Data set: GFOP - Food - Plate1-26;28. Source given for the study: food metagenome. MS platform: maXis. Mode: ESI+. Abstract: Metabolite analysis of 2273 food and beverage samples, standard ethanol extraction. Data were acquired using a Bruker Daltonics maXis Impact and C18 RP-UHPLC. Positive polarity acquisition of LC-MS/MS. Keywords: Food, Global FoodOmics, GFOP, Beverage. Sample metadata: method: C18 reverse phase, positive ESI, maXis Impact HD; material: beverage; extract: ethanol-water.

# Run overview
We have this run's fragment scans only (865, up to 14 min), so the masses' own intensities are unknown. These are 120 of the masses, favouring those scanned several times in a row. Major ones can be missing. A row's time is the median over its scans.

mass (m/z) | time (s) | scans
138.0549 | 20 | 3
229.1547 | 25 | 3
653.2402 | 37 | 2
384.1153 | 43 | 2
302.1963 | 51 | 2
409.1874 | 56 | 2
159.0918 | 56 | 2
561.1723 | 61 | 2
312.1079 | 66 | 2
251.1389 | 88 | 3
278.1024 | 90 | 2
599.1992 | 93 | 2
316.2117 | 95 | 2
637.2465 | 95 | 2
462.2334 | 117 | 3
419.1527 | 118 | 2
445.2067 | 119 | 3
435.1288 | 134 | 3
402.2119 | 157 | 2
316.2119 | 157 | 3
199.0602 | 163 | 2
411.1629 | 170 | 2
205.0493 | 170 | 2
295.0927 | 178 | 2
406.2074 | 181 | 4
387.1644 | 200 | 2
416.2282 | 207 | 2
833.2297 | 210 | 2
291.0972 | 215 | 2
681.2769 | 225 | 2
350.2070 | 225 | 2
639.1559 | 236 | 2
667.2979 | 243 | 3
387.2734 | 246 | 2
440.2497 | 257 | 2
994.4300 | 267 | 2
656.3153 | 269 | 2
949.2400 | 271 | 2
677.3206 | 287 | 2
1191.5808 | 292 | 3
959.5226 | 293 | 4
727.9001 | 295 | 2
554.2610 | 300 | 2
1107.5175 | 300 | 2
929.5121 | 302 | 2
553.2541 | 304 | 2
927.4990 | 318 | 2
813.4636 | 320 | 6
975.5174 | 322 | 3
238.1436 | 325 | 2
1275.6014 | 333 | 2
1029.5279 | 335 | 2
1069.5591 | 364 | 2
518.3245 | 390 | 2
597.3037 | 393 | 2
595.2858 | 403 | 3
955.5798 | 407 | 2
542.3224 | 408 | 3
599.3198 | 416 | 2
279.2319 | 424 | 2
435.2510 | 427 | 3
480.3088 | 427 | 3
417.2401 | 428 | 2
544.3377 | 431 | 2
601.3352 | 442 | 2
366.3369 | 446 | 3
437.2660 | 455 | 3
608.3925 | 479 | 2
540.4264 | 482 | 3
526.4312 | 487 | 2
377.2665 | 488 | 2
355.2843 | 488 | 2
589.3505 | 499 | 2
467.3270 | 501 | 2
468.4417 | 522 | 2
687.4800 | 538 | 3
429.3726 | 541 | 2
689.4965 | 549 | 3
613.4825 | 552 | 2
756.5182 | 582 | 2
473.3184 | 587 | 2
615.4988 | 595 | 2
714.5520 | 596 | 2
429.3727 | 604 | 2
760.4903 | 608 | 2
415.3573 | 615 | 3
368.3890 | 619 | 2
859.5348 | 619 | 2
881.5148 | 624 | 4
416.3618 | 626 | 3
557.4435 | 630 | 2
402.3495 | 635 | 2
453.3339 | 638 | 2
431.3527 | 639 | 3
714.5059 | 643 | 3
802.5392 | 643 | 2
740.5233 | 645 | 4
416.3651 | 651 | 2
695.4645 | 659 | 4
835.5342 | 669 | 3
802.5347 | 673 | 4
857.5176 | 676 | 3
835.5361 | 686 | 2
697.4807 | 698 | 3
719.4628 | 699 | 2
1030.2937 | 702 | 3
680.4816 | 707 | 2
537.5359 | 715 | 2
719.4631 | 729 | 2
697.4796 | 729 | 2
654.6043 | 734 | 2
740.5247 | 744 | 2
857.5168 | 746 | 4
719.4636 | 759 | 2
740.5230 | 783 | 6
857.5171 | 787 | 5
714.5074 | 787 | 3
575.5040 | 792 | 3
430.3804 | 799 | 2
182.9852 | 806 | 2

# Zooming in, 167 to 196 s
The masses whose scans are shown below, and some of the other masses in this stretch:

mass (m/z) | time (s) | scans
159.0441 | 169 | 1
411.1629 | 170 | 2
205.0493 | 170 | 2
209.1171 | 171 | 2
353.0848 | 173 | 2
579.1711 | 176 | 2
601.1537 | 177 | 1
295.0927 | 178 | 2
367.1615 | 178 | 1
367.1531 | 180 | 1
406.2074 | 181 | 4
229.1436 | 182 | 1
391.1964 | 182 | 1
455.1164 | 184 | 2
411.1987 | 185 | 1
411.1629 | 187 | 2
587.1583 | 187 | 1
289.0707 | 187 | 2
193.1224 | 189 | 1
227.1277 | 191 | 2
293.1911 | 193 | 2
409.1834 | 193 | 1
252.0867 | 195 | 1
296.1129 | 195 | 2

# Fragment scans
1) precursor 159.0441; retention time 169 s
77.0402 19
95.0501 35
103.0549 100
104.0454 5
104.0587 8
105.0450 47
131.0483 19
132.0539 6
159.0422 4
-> Tentative composition C10H7O2+. This scan alone may not settle the call. Estimated probability 0.72.
Peak formulas, by exact mass: 103.0549 C8H7+ (loss of C2O2); 131.0483 C9H7O+ (loss of CO)

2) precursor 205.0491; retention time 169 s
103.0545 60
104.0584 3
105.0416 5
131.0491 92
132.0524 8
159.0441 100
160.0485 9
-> Ion C11H9O4+, likely [M+H]+ of C11H8O4; structure open. Estimated probability 0.98.
Peak formulas, by exact mass: 103.0545 C8H7+; 131.0491 C9H7O+ (loss of C2H2O3); 159.0441 C10H7O2+ (loss of CH2O2)
Ranked candidates for C11H8O4 [M+H]+: 2-(2-oxochromen-8-yl)acetic acid, O=C(O)Cc1cccc2ccc(=O)oc12 (35%); 2-(1-oxoisochromen-3-yl)acetic acid, O=C(O)Cc1cc2ccccc2c(=O)o1 (4%); Spirodilactone, O=C1CCC2(O1)OC(=O)c1ccccc12 (3%); other (58%)

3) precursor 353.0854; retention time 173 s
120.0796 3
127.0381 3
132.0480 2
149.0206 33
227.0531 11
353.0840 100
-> Tentative composition C14H18NaO9+. Estimated probability 0.64. Class: Organooxygen compounds.
Peak formulas, by exact mass: 127.0381 C6H7O3+; 149.0206 C6H6NaO3+; 227.0531 C8H12NaO6+; 353.0840 precursor
Ranked candidates for C14H18O9 [M+Na]+: CC(=O)OCC1OC(Oc2c(C)occc2=O)C(O)C(O)C1O (11%); CC(=O)OC1C(Oc2c(C)occc2=O)OC(CO)C(O)C1O (in silico) (10%); other (79%)

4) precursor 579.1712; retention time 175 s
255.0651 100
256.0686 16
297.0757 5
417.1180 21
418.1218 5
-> Ion C27H31O14+, likely [M+H]+ of C27H30O14; structure open. Estimated probability 0.95.
Peak formulas, by exact mass: 255.0651 C15H11O4+; 297.0757 C17H13O5+; 417.1180 C21H21O9+

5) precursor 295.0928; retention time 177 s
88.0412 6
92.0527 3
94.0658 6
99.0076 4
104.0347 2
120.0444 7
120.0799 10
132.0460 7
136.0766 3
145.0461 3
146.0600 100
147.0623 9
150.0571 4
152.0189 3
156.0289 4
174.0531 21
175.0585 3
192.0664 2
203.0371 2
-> Ion C13H15N2O6+, likely [M+H]+ of C13H14N2O6; structure open. Estimated probability 0.99.
Peak formulas, by exact mass: 94.0658 C6H8N+; 99.0076 C4H3O3+; 120.0444 C7H6NO+; 120.0799 C8H10N+; 146.0600 C9H8NO+
Ranked candidates for C13H14N2O6 [M+H]+: Nc1ccccc1C(=O)CC(NC(=O)CC(=O)O)C(=O)O (in silico) (17%); other (83%)

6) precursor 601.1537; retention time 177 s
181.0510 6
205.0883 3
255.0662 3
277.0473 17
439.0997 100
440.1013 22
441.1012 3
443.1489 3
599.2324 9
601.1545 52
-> Appears at about the same time as scan 4, and together they fit one molecule, C27H30O14, as [M+H]+ there and [M+Na]+ here. That would make the ion C27H30NaO14+.
Peak formulas, by exact mass: 277.0473 C15H10NaO4+; 439.0997 C21H20NaO9+; 601.1545 precursor

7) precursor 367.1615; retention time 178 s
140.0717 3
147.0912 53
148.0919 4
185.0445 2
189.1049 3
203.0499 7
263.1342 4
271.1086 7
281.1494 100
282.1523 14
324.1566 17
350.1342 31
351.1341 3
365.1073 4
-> Ion C16H23N4O6+, likely [M+H]+ of C16H22N4O6; structure open. Estimated probability 0.88.
Peak formulas, by exact mass: 147.0912 C9H11N2+; 263.1342 C9H19N4O5+; 271.1086 C15H15N2O3+; 281.1494 C14H21N2O4+ (loss of C2H2N2O2); 324.1566 C15H22N3O5+ (loss of HNCO); 350.1342 C16H20N3O6+ (loss of NH3)

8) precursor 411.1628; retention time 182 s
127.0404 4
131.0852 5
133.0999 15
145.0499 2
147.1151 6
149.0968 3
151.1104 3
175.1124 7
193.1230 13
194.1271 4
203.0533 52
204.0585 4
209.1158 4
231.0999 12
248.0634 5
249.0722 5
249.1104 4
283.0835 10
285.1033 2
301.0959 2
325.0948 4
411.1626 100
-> Ion C18H28NaO9+, likely [M+Na]+ of C18H28O9; structure open. Estimated probability 0.87.
Peak formulas, by exact mass: 131.0852 C10H11+; 145.0499 C6H9O4+; 149.0968 C10H13O+; 175.1124 C12H15O+; 193.1230 C12H17O2+; 203.0533 C6H12NaO6+; 209.1158 C10H18NaO3+; 231.0999 C12H16NaO3+; 249.1104 C12H18NaO4+; 411.1626 precursor

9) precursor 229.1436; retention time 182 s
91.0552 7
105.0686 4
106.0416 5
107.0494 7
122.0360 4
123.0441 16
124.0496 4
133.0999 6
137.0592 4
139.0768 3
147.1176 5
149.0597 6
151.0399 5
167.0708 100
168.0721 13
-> Ion C12H21O4+, likely [M+H]+ of C12H20O4; structure open. Estimated probability 0.95.
Peak formulas, by exact mass: 91.0552 C7H7+; 107.0494 C7H7O+; 123.0441 C7H7O2+; 147.1176 C11H15+; 149.0597 C9H9O2+; 167.0708 C9H11O3+

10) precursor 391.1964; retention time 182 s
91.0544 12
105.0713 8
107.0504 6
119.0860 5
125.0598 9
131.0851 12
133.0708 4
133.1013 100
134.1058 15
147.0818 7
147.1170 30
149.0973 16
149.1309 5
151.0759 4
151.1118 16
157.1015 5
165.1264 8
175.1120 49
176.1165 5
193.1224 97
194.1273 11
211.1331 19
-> Ion C18H31O9+, likely [M+H]+ of C18H30O9; structure open. Estimated probability 0.95.
Peak formulas, by exact mass: 91.0544 C7H7+; 119.0860 C9H11+; 125.0598 C7H9O2+; 131.0851 C10H11+; 133.1013 C10H13+; 147.1170 C11H15+; 151.0759 C9H11O2+; 151.1118 C10H15O+; 157.1015 C12H13+; 175.1120 C12H15O+; 193.1224 C12H17O2+; 211.1331 C12H19O3+

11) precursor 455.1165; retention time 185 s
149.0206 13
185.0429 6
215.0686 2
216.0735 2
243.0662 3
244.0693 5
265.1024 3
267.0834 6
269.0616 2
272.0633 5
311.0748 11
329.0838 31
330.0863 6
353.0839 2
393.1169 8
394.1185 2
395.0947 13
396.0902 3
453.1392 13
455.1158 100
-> Tentatively Licoagroside B, Cc1occc(=O)c1OC1OC(COC(=O)CC(C)(O)CC(=O)O)C(O)C(O)C1O or a related isomer (C18H24O12, [M+Na]+). Estimated probability 0.69. Class: Saccharolipids.
Peak formulas, by exact mass: 149.0206 C6H6NaO3+; 185.0429 C6H10NaO5+; 215.0686 C11H12NaO3+; 243.0662 C14H11O4+; 267.0834 C11H16NaO6+; 311.0748 C12H16NaO8+; 329.0838 C12H18NaO9+; 353.0839 C14H18NaO9+; 393.1169 C17H22NaO9+ (loss of CH2O3); 395.0947 C16H20NaO10+ (loss of C2H4O2); 455.1158 precursor

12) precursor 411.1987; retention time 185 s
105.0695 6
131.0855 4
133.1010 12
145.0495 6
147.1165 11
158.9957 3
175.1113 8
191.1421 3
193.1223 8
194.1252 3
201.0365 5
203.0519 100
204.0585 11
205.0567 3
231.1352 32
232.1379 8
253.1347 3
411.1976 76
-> The ion is C19H32NaO8+. Estimated probability 0.97.
Peak formulas, by exact mass: 105.0695 C8H9+; 131.0855 C10H11+; 133.1010 C10H13+; 145.0495 C6H9O4+; 147.1165 C11H15+; 175.1113 C12H15O+; 193.1223 C12H17O2+; 201.0365 C6H10NaO6+; 203.0519 C6H12NaO6+; 231.1352 C13H20NaO2+; 411.1976 precursor
Ranked candidates for C19H32O8 [M+Na]+: Rehmaionoside C, CC(=O)C=CC1(O)C(C)(C)CCCC1(C)OC1OC(CO)C(O)C(O)C1O (8%); icariside B5, CC1=CC(=O)CC(C)(C)C1(O)CCC(C)OC1OC(CO)C(O)C(O)C1O (4%); other (88%)

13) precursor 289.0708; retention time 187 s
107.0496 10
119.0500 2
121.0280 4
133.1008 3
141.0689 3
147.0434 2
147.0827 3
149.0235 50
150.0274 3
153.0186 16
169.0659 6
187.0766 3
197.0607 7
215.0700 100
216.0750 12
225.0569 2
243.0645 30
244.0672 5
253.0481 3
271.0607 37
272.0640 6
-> [M+H]+ of C15H12O6; best candidate, uncertain: Dihydrokaempferol, O=C1c2c(O)cc(O)cc2OC(c2ccc(O)cc2)C1O. Estimated probability 0.54.
Peak formulas, by exact mass: 107.0496 C7H7O+; 149.0235 C8H5O3+; 153.0186 C7H5O4+; 197.0607 C13H9O2+ (loss of C2H4O4); 215.0700 C13H11O3+ (loss of C2H2O3); 243.0645 C14H11O4+ (loss of CH2O2); 271.0607 C15H11O5+ (loss of H2O)
Ranked candidates for C15H12O6 [M+H]+: Dihydrokaempferol, O=C1c2c(O)cc(O)cc2OC(c2ccc(O)cc2)C1O (54%); other (46%)

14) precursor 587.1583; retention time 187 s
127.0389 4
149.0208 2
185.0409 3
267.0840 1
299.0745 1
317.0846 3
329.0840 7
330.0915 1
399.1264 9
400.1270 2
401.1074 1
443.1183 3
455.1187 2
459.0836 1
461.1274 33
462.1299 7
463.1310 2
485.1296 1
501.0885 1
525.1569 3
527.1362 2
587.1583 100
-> Tentatively Cc1occc(=O)c1OC1OC(COC(=O)CC(C)(O)CC(=O)O)C(O)C(O)C1OC1OCC(O)(CO)C1O or a related isomer (C23H32O16, [M+Na]+). Estimated probability 0.68.
Peak formulas, by exact mass: 127.0389 C6H7O3+; 149.0208 C6H6NaO3+; 299.0745 C11H16NaO8+; 317.0846 C11H18NaO9+; 329.0840 C12H18NaO9+; 399.1264 C16H24NaO10+; 443.1183 C19H23O12+; 455.1187 C20H23O12+; 525.1569 C22H30NaO13+ (loss of CH2O3); 527.1362 C21H28NaO14+ (loss of C2H4O2); 587.1583 precursor

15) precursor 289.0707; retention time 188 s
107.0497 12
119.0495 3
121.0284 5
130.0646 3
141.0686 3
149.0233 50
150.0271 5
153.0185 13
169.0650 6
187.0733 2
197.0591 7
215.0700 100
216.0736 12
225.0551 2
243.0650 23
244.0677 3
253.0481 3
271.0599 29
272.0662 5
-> [M+H]+ of C15H12O6; best candidate, uncertain: Dihydrokaempferol, O=C1c2c(O)cc(O)cc2OC(c2ccc(O)cc2)C1O. Estimated probability 0.54. Class: Flavonoids.
Peak formulas, by exact mass: 107.0497 C7H7O+; 121.0284 C7H5O2+; 149.0233 C8H5O3+; 153.0185 C7H5O4+; 169.0650 C12H9O+; 197.0591 C13H9O2+ (loss of C2H4O4); 215.0700 C13H11O3+ (loss of C2H2O3); 243.0650 C14H11O4+ (loss of CH2O2); 271.0599 C15H11O5+ (loss of H2O)
Ranked candidates for C15H12O6 [M+H]+: Dihydrokaempferol, O=C1c2c(O)cc(O)cc2OC(c2ccc(O)cc2)C1O (54%); other (46%)

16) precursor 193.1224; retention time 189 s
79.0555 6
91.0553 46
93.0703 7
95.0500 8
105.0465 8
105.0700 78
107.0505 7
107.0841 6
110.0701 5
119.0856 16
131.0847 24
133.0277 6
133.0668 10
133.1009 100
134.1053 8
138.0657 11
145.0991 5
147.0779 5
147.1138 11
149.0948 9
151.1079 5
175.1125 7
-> Tentative composition C12H17O2+. This spectrum alone may not be enough to confirm it. Estimated probability 0.66.
Peak formulas, by exact mass: 93.0703 C7H9+; 95.0500 C6H7O+ (loss of C6H10O); 105.0700 C8H9+ (loss of C4H8O2); 119.0856 C9H11+ (loss of C3H6O2); 131.0847 C10H11+ (loss of C2H6O2); 133.1009 C10H13+ (loss of C2H4O2); 175.1125 C12H15O+ (loss of H2O)

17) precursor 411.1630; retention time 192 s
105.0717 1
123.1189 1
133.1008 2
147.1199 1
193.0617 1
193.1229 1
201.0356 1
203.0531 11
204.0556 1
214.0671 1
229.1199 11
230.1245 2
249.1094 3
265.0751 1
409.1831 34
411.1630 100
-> Tentative composition C18H28NaO9+.

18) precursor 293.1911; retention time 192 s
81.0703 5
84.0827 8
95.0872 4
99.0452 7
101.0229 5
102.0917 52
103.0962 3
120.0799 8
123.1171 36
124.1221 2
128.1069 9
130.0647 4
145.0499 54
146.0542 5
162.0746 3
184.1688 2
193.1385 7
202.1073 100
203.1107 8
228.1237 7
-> By mass alone: 128.1069 C7H14NO+, 123.1171 C9H15+, 102.0917 C5H12NO+, 81.0703 C6H9+.

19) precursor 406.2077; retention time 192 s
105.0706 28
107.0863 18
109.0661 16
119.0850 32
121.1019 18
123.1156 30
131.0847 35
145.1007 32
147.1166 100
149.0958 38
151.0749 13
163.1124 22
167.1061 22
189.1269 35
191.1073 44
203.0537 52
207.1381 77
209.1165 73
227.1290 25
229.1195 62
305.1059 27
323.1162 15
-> Ion C18H32NO9+, likely [M+NH4]+ of C18H28O9; structure open. Estimated probability 0.90.
Peak formulas, by exact mass: 105.0706 C8H9+; 107.0863 C8H11+; 119.0850 C9H11+; 121.1019 C9H13+; 131.0847 C10H11+; 145.1007 C11H13+; 147.1166 C11H15+; 149.0958 C10H13O+; 151.0749 C9H11O2+; 163.1124 C11H15O+; 167.1061 C10H15O2+; 189.1269 C13H17O+; 191.1073 C12H15O2+; 207.1381 C13H19O2+; 209.1165 C12H17O3+

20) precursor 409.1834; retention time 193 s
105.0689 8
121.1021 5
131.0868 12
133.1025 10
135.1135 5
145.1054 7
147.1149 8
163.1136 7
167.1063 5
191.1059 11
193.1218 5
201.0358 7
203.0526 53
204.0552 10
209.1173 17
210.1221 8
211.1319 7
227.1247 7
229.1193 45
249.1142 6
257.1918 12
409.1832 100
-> The ion is C19H30NaO8+. Estimated probability 0.96.
Peak formulas, by exact mass: 105.0689 C8H9+; 121.1021 C9H13+; 167.1063 C10H15O2+; 191.1059 C12H15O2+; 193.1218 C12H17O2+; 203.0526 C6H12NaO6+; 209.1173 C12H17O3+; 227.1247 C10H20NaO4+; 229.1193 C13H18NaO2+; 409.1832 precursor
Ranked candidates for C19H30O8 [M+Na]+: Citroside A, CC(=O)C=C=C1C(C)(C)CC(O)CC1(C)OC1OC(CO)C(O)C(O)C1O (21%); other (79%)

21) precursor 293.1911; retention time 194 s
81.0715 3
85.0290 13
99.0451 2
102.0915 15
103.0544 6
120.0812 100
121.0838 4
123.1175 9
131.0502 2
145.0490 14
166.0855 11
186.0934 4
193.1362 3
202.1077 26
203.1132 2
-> By mass alone: 123.1175 C9H15+, 103.0544 C8H7+, 102.0915 C5H12NO+, 85.0290 C4H5O2+.

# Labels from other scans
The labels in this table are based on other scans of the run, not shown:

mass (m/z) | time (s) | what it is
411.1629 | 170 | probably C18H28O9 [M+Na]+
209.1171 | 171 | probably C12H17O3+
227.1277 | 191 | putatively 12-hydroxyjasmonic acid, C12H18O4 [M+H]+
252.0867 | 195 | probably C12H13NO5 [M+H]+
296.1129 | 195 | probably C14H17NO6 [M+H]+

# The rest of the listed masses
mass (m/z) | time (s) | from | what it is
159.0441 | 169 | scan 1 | tentatively C10H7O2+
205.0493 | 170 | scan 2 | probably C11H8O4 [M+H]+
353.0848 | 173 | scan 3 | tentatively C14H18NaO9+
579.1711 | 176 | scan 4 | probably C27H30O14 [M+H]+
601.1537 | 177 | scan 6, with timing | probably [M+Na]+ of the molecule that gives 579.1711 (C27H30O14)
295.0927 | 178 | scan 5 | probably C13H14N2O6 [M+H]+
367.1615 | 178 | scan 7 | probably C16H22N4O6 [M+H]+
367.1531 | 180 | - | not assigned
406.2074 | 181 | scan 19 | probably C18H28O9 [M+NH4]+
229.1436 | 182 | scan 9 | probably C12H20O4 [M+H]+
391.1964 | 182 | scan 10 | probably C18H30O9 [M+H]+
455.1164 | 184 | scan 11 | tentatively Licoagroside B or an isomer, C18H24O12 [M+Na]+
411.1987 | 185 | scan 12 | C19H32NaO8+
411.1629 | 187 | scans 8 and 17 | probably C18H28O9 [M+Na]+
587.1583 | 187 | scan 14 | tentatively Cc1occc(=O)c1OC1OC(COC(=O)CC(C)(O)CC(=O)O)C(O)C(O)C1OC1OCC(O)(CO)C1O or an isomer, C23H32O16 [M+Na]+
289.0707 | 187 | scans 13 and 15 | tentatively Dihydrokaempferol, C15H12O6 [M+H]+
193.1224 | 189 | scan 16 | tentatively C12H17O2+
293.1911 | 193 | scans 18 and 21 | not assigned
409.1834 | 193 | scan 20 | C19H30NaO8+

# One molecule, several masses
- At 176 s, 2 masses probably come from one molecule, C27H30O14: 579.1711 [M+H]+ and 601.1537 [M+Na]+.